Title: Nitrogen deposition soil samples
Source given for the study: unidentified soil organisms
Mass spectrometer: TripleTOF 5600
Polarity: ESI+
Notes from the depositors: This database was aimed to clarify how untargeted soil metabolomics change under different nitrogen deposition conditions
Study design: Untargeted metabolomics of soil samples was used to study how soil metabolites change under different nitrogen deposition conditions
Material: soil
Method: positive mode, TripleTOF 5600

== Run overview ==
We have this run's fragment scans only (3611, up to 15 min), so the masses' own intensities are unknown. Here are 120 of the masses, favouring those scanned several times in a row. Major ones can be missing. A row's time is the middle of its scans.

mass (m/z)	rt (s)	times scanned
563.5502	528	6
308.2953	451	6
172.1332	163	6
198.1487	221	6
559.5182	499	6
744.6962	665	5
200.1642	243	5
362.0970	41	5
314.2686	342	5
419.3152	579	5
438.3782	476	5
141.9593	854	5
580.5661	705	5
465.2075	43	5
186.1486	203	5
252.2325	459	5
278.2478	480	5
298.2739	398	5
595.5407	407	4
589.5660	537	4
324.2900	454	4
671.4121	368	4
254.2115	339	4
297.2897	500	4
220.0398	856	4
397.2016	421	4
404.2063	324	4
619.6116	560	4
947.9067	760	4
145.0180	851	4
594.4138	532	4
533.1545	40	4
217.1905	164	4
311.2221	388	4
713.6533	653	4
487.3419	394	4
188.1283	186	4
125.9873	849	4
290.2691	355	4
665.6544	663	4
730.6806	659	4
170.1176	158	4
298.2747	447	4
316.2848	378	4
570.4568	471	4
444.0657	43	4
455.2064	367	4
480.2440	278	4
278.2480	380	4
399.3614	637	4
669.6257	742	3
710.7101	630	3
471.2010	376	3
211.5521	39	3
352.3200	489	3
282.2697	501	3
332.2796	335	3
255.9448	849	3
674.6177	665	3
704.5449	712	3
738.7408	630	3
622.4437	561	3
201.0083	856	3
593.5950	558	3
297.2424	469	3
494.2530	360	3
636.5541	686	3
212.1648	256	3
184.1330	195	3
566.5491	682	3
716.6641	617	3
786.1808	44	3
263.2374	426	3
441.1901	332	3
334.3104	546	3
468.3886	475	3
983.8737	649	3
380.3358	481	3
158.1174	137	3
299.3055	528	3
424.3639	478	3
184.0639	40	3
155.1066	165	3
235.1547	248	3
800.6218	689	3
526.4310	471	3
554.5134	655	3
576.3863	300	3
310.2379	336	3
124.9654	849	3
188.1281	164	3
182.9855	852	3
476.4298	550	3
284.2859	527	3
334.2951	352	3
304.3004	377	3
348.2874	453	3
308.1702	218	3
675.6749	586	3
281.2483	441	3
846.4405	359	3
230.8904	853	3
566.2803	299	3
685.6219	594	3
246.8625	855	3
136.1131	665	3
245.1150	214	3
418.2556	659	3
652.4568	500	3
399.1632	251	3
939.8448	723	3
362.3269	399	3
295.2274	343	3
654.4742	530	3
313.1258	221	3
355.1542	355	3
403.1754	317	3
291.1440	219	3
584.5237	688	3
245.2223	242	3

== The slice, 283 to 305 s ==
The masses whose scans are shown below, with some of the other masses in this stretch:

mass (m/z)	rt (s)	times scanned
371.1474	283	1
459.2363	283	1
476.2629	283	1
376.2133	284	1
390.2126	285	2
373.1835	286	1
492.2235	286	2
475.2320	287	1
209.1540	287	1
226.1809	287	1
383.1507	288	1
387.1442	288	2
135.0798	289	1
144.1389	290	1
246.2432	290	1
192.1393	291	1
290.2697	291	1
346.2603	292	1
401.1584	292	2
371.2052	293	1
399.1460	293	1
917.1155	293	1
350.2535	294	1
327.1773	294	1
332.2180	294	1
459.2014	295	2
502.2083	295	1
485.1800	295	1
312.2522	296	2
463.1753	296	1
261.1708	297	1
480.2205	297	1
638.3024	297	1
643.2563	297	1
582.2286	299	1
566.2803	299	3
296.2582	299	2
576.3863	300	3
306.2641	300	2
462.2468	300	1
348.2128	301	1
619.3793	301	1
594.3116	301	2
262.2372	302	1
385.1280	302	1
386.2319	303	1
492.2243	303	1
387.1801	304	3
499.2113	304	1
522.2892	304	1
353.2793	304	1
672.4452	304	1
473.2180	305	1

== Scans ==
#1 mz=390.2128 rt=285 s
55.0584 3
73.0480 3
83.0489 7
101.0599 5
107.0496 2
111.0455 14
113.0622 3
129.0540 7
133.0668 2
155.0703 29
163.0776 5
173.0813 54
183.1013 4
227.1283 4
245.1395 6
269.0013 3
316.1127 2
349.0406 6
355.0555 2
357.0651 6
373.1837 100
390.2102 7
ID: Ion C18H32NO8+, likely [M+NH4]+ of C18H28O8; structure open. (p = 0.97). Likely class: Carboxylic acids and derivatives.
Peak assignments:
- 83.0489: C5H7O+
- 101.0599: C5H9O2+
- 111.0455: C6H7O2+
- 129.0540: C6H9O3+
- 155.0703: C8H11O3+
- 173.0813: C8H13O4+
- 245.1395: C12H21O5+
- 373.1837: C18H29O8+ (NH3 lost)
- 390.2102: precursor
Possible structures for C18H28O8 [M+NH4]+ (probability):
- O=C1CCCCC(=O)OCCOC(=O)CCCCC(=O)OCCCCO1 (in silico) 0.11
- not listed 0.89

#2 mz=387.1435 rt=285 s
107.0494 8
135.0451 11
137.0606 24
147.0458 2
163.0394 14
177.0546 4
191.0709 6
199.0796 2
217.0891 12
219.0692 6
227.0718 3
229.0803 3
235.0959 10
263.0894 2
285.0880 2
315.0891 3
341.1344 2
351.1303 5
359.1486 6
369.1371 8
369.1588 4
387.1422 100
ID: Ion C21H23O7+, likely [M+H]+ of C21H22O7; structure open. (p = 0.94). Likely class: Isoflavonoids.
Peak assignments:
- 107.0494: C7H7O+
- 135.0451: C8H7O2+
- 137.0606: C8H9O2+
- 147.0458: C9H7O2+
- 163.0394: C9H7O3+
- 177.0546: C10H9O3+
- 191.0709: C11H11O3+
- 199.0796: C6H15O7+
- 227.0718: C14H11O3+
- 235.0959: C13H15O4+
- 263.0894: C14H15O5+
- 315.0891: C17H15O6+ (C4H8O lost)
- 359.1486: C20H23O6+ (CO lost)
- 369.1371: C21H21O6+ (H2O lost)
- 387.1422: precursor

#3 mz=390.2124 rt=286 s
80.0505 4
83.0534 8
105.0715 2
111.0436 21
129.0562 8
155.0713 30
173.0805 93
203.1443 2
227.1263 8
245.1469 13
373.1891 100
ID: Ion C18H32NO8+, likely [M+NH4]+ of C18H28O8; structure open. (p = 0.99). Likely class: Carboxylic acids and derivatives.
Peak assignments:
- 111.0436: C6H7O2+
- 129.0562: C6H9O3+
- 155.0713: C8H11O3+
- 173.0805: C8H13O4+
- 227.1263: C12H19O4+
- 373.1891: C18H29O8+ (NH3 lost)
Possible structures for C18H28O8 [M+NH4]+ (probability):
- O=C1CCCCC(=O)OCCOC(=O)CCCCC(=O)OCCCCO1 (in silico) 0.11
- not listed 0.89

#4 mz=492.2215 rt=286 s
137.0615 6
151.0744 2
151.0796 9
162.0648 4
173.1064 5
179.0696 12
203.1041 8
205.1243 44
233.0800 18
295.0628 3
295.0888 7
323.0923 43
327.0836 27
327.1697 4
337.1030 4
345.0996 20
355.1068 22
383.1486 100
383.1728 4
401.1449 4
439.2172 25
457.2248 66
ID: Composition C25H34NO9+; not identified further. A better scan would help confirm this. (p = 0.95).
Peak assignments:
- 137.0615: C8H9O2+
- 179.0696: C10H11O3+
- 205.1243: C13H17O2+
- 233.0800: C13H13O4+
- 345.0996: C18H17O7+
- 355.1068: C16H19O9+
- 383.1486: C22H23O6+

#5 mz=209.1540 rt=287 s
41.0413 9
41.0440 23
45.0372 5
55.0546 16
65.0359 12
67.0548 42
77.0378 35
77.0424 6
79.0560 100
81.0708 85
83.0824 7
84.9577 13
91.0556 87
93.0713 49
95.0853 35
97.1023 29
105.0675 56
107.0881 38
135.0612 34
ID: Composition C13H21O2+; not identified further. (p = 1.00).
Peak assignments:
- 55.0546: C4H7+
- 67.0548: C5H7+
- 77.0378: C6H5+
- 79.0560: C6H7+
- 81.0708: C6H9+
- 91.0556: C7H7+
- 93.0713: C7H9+
- 95.0853: C7H11+
- 97.1023: C7H13+

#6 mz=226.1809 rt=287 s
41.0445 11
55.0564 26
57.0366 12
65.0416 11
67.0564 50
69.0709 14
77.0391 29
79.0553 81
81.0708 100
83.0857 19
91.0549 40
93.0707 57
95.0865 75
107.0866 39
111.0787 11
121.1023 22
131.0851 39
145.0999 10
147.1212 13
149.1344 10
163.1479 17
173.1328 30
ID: Composition C13H24NO2+; not identified further. (p = 0.99).
Peak assignments:
- 69.0709: C5H9+
- 77.0391: C6H5+
- 79.0553: C6H7+
- 81.0708: C6H9+
- 83.0857: C6H11+
- 91.0549: C7H7+
- 93.0707: C7H9+
- 95.0865: C7H11+
- 107.0866: C8H11+
- 121.1023: C9H13+
- 131.0851: C10H11+
- 145.0999: C11H13+
- 149.1344: C11H17+ (C2H7NO2 lost)
- 163.1479: C12H19+ (CH5NO2 lost)
- 173.1328: C13H17+ (2 H2O + NH3 lost)

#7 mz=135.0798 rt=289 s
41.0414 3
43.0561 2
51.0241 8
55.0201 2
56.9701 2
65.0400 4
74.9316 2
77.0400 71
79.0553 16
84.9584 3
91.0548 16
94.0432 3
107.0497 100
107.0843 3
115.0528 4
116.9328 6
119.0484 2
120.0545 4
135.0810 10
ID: Composition C9H11O+; not identified further. (p = 1.00).
Peak assignments:
- 51.0241: C4H3+ (C5H8O lost)
- 65.0400: C5H5+ (C4H6O lost)
- 77.0400: C6H5+ (C3H6O lost)
- 79.0553: C6H7+ (C3H4O lost)
- 91.0548: C7H7+ (C2H4O lost)
- 107.0497: C7H7O+ (C2H4 lost)
- 135.0810: precursor

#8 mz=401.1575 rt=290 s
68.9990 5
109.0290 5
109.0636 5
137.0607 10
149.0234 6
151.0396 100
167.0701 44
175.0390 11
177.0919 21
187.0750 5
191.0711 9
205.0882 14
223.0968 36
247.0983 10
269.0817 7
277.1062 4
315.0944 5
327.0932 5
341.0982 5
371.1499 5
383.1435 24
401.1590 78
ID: Ranked ion formulas (unconfirmed): C17H25N2O9+ 0.51; C20H26NaO7+ 0.38. Top candidate: [M+H]+ of C17H24N2O9. Under C17H25N2O9+: fragment formulas: 383.1435 C17H23N2O8+, 341.0982 C14H17N2O8+, 269.0817 C16H13O4+, 247.0983 C14H15O4+, 223.0968 C12H15O4+, 205.0882 C12H13O3+, 191.0711 C11H11O3+, 187.0750 C12H11O2+, 177.0919 C11H13O2+, 175.0390 C10H7O3+, 167.0701 C9H11O3+, 151.0396 C8H7O3+, 149.0234 C8H5O3+, 137.0607 C8H9O2+, 109.0636 C7H9O+, 109.0290 C6H5O2+. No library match.

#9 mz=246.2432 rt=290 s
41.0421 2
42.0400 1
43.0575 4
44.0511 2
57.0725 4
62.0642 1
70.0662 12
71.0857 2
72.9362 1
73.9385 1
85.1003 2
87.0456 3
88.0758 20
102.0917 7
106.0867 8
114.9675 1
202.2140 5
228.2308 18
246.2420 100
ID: Composition C14H32NO2+; not identified further. (p = 1.00).
Peak assignments:
- 71.0857: C5H11+
- 85.1003: C6H13+
- 87.0456: C4H7O2+
- 228.2308: C14H30NO+ (H2O lost)
- 246.2420: precursor

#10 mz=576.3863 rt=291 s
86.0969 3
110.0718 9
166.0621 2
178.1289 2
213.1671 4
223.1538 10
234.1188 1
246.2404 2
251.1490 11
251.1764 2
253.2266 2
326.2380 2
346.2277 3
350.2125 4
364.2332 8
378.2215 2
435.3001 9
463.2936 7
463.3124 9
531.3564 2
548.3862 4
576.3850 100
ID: Tentative composition C29H50N7O5+. (p = 0.58).
Peak assignments:
- 86.0969: C5H12N+
- 110.0718: C5H8N3+
- 166.0621: C7H8N3O2+
- 178.1289: C5H16N5O2+
- 234.1188: C7H16N5O4+
- 246.2404: C10H28N7+
- 251.1764: C14H23N2O2+
- 346.2277: C18H28N5O2+
- 350.2125: C12H28N7O5+
- 463.2936: C24H39N4O5+
- 463.3124: C28H39N4O2+
- 576.3850: precursor
Possible structures for C29H49N7O5 [M+H]+ (probability):
- CCC(C)C1NC(=O)C(C(C)C)NC(=O)C(Cc2cnc[nH]2)NC(=O)C(CC(C)C)NC(=O)C(CC(C)C)NC1=O (in silico) 0.05
- CCC(C)C1NC(=O)C(C(C)C)NC(=O)C(Cc2cnc[nH]2)NC(=O)C(C(C)CC)NC(=O)C(C(C)CC)NC1=O (in silico) 0.03
- CCC(C)C1NC(=O)C(Cc2cnc[nH]2)NC(=O)C(C(C)CC)NC(=O)C(C(C)C)NC(=O)C(CC(C)C)NC1=O (in silico) 0.03
- not listed 0.89

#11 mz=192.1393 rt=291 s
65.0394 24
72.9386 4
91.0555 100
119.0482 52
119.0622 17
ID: Composition C12H18NO+; not identified further. (p = 0.98).
Peak assignments:
- 65.0394: C5H5+
- 91.0555: C7H7+
- 119.0482: C8H7O+ (C4H11N lost)

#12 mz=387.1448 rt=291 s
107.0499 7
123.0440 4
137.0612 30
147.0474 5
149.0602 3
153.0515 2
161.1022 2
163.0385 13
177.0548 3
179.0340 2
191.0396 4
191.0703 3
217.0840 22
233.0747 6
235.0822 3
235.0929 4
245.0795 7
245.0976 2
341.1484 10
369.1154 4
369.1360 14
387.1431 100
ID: Ion C21H23O7+, likely [M+H]+ of C21H22O7; structure open. (p = 0.94). Likely class: Isoflavonoids.
Peak assignments:
- 107.0499: C7H7O+
- 123.0440: C7H7O2+
- 137.0612: C8H9O2+
- 149.0602: C9H9O2+
- 163.0385: C9H7O3+
- 177.0548: C10H9O3+
- 179.0340: C9H7O4+
- 191.0703: C11H11O3+
- 235.0822: C9H15O7+
- 245.0795: C14H13O4+
- 245.0976: C18H13O+
- 369.1360: C21H21O6+ (H2O lost)
- 387.1431: precursor

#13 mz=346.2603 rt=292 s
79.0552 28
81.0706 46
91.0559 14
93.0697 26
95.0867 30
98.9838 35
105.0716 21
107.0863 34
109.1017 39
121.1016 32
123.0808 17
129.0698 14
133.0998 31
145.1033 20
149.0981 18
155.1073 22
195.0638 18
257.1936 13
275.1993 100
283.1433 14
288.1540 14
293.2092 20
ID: Tentative composition C18H36NO5+. (p = 0.60).
Peak assignments:
- 79.0552: C6H7+
- 81.0706: C6H9+
- 91.0559: C7H7+
- 93.0697: C7H9+
- 95.0867: C7H11+
- 105.0716: C8H9+
- 107.0863: C8H11+
- 109.1017: C8H13+
- 121.1016: C9H13+
- 123.0808: C8H11O+
- 129.0698: C10H9+
- 133.0998: C10H13+
- 155.1073: C9H15O2+
- 275.1993: C18H27O2+
- 293.2092: C18H29O3+ (2 H2O + NH3 lost)

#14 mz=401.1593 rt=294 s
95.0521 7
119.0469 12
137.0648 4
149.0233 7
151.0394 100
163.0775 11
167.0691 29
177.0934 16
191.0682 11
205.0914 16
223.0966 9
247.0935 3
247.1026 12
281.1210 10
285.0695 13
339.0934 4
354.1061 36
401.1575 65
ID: Tentative composition C22H25O7+. This ion alone may not settle the call. (p = 0.72).
Peak assignments:
- 149.0233: C8H5O3+
- 151.0394: C8H7O3+
- 167.0691: C9H11O3+
- 223.0966: C12H15O4+
- 401.1575: precursor

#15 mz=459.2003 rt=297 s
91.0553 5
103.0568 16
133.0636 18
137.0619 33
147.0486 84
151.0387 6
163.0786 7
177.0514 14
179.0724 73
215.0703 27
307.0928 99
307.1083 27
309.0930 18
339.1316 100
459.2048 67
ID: Tentative composition C25H31O8+. This ion alone may not settle the call.

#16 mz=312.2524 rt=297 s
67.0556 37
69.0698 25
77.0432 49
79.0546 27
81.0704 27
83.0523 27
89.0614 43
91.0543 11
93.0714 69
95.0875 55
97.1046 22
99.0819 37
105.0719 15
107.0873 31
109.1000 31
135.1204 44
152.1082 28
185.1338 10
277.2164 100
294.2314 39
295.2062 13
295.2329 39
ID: Composition C18H34NO3+; not identified further. (p = 0.96).
Peak assignments:
- 67.0556: C5H7+
- 69.0698: C5H9+
- 79.0546: C6H7+
- 81.0704: C6H9+
- 91.0543: C7H7+
- 93.0714: C7H9+
- 99.0819: C6H11O+
- 107.0873: C8H11+
- 109.1000: C8H13+
- 152.1082: C9H14NO+
- 277.2164: C18H29O2+ (H2O + NH3 lost)

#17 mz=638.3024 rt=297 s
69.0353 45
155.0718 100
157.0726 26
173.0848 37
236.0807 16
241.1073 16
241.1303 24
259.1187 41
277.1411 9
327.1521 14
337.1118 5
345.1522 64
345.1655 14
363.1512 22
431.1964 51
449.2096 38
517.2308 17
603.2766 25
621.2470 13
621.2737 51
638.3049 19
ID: Composition C28H48NO15+; not identified further. (p = 0.98). Likely class: Carboxylic acids and derivatives.
Peak assignments:
- 155.0718: C8H11O3+
- 241.1073: C12H17O5+
- 241.1303: C9H21O7+
- 259.1187: C12H19O6+
- 277.1411: C16H21O4+
- 337.1118: C13H21O10+
- 345.1655: C27H21+
- 363.1512: C12H27O12+
- 431.1964: C20H31O10+
- 517.2308: C24H37O12+
- 621.2737: C28H45O15+ (NH3 lost)
- 638.3049: precursor

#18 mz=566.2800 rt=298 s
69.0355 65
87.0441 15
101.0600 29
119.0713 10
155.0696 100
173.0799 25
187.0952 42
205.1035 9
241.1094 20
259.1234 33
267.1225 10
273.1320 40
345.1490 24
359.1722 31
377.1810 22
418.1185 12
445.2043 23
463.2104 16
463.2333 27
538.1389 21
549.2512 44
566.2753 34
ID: Composition C25H44NO13+; not identified further. (p = 0.94).
Peak assignments:
- 87.0441: C4H7O2+
- 101.0600: C5H9O2+
- 119.0713: C5H11O3+
- 155.0696: C8H11O3+
- 173.0799: C8H13O4+
- 187.0952: C9H15O4+
- 205.1035: C16H13+
- 241.1094: C12H17O5+
- 267.1225: C14H19O5+
- 273.1320: C13H21O6+
- 359.1722: C17H27O8+
- 377.1810: C17H29O9+
- 445.2043: C21H33O10+
- 549.2512: C25H41O13+ (NH3 lost)
- 566.2753: precursor

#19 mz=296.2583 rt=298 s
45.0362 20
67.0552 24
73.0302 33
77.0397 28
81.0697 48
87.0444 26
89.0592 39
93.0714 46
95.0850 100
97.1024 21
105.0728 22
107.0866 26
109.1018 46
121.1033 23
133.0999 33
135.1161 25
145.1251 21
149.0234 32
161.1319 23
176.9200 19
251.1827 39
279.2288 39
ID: Composition C18H34NO2+; not identified further. (p = 0.98).
Peak assignments:
- 67.0552: C5H7+
- 77.0397: C6H5+
- 81.0697: C6H9+
- 87.0444: C4H7O2+
- 93.0714: C7H9+
- 95.0850: C7H11+
- 97.1024: C7H13+
- 107.0866: C8H11+
- 109.1018: C8H13+
- 133.0999: C10H13+
- 135.1161: C10H15+
- 161.1319: C12H17+

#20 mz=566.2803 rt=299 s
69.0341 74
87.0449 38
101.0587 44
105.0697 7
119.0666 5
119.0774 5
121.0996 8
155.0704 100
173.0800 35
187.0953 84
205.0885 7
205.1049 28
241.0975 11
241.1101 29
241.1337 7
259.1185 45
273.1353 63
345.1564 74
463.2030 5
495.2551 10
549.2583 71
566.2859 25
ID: Composition C25H44NO13+; not identified further. A better scan would help confirm this. (p = 0.92).
Peak assignments:
- 69.0341: C4H5O+
- 87.0449: C4H7O2+
- 101.0587: C5H9O2+
- 105.0697: C8H9+
- 155.0704: C8H11O3+
- 173.0800: C8H13O4+
- 187.0953: C9H15O4+
- 259.1185: C12H19O6+
- 273.1353: C13H21O6+
- 345.1564: C16H25O8+
- 549.2583: C25H41O13+ (NH3 lost)
- 566.2859: precursor

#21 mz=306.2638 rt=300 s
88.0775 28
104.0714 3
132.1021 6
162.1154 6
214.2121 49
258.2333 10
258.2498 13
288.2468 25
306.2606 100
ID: By mass alone: 104.0714 C4H10NO2+, 88.0775 C4H10NO+. No confident formula. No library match.

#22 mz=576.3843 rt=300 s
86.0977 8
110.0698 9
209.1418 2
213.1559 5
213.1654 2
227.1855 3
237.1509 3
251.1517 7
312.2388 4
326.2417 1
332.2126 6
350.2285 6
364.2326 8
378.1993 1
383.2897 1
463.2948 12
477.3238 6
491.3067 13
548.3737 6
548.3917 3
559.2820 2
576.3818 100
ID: Ion C29H50N7O5+, likely [M+H]+ of C29H49N7O5; structure open. (p = 0.80). Likely class: Carboxylic acids and derivatives. A better scan would help confirm this.
Peak assignments:
- 86.0977: C5H12N+
- 213.1654: C16H21+
- 237.1509: C14H21O3+
- 251.1517: C12H19N4O2+
- 350.2285: C16H28N7O2+
- 378.1993: C19H28N3O5+
- 463.2948: C24H39N4O5+
- 548.3917: C28H50N7O4+ (CO lost)
- 576.3818: precursor

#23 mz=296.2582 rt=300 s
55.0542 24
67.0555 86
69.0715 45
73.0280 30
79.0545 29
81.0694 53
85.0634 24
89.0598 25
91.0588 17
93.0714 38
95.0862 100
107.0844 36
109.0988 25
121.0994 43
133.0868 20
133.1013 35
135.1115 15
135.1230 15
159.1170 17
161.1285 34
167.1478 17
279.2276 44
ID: Composition C18H34NO2+; not identified further. (p = 0.98).
Peak assignments:
- 55.0542: C4H7+
- 67.0555: C5H7+
- 69.0715: C5H9+
- 73.0280: C3H5O2+
- 79.0545: C6H7+
- 81.0694: C6H9+
- 85.0634: C5H9O+
- 93.0714: C7H9+
- 95.0862: C7H11+
- 107.0844: C8H11+
- 133.1013: C10H13+
- 159.1170: C12H15+

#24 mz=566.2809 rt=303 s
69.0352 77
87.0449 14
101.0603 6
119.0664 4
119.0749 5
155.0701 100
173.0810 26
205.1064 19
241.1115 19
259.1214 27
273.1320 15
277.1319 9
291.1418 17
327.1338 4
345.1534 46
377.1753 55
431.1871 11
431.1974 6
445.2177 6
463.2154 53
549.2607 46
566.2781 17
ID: Composition C25H44NO13+; not identified further. (p = 0.94).
Peak assignments:
- 69.0352: C4H5O+
- 87.0449: C4H7O2+
- 101.0603: C5H9O2+
- 155.0701: C8H11O3+
- 173.0810: C8H13O4+
- 205.1064: C9H17O5+
- 273.1320: C13H21O6+
- 291.1418: C13H23O7+
- 345.1534: C16H25O8+
- 463.2154: C21H35O11+
- 549.2607: C25H41O13+ (NH3 lost)
- 566.2781: precursor

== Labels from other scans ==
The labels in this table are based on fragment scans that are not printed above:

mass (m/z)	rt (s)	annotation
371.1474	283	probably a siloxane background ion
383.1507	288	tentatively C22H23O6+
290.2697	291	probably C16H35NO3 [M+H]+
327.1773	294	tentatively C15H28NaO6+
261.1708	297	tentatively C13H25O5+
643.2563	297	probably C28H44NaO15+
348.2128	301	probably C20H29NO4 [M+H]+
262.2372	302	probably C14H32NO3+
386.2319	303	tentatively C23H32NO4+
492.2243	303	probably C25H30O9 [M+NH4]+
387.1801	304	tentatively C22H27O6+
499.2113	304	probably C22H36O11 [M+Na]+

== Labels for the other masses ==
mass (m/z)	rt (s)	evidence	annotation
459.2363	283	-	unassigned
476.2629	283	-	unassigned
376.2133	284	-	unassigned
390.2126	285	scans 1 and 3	probably C18H28O8 [M+NH4]+
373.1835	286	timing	probably [M+H]+ of the molecule that gives 390.2126 (C18H28O8)
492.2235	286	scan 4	probably C25H34NO9+
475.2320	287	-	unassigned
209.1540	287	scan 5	C13H21O2+
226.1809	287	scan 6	C13H24NO2+
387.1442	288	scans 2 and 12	probably C21H22O7 [M+H]+
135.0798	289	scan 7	C9H11O+
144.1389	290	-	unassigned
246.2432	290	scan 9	C14H32NO2+
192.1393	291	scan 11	C12H18NO+
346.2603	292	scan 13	tentatively C18H36NO5+
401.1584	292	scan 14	tentatively C22H25O7+
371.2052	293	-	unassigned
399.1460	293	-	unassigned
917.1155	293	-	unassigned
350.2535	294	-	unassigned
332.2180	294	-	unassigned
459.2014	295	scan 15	tentatively C25H31O8+
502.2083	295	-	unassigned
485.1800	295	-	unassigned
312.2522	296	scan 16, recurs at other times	C18H34NO3+ (perhaps background, or a peak's tail)
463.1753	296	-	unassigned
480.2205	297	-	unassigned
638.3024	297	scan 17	C28H48NO15+
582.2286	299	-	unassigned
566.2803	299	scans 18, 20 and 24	C25H44NO13+
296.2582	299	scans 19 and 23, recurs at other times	C18H34NO2+ (perhaps background, or a peak's tail)
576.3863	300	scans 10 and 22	probably C29H49N7O5 [M+H]+
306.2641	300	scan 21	unassigned
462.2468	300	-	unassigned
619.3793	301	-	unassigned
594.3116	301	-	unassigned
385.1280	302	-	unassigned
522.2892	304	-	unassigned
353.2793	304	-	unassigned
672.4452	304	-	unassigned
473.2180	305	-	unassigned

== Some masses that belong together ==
- At 285 s, 2 masses probably come from one molecule, C18H28O8: 390.2126 [M+NH4]+ and 373.1835 [M+H]+.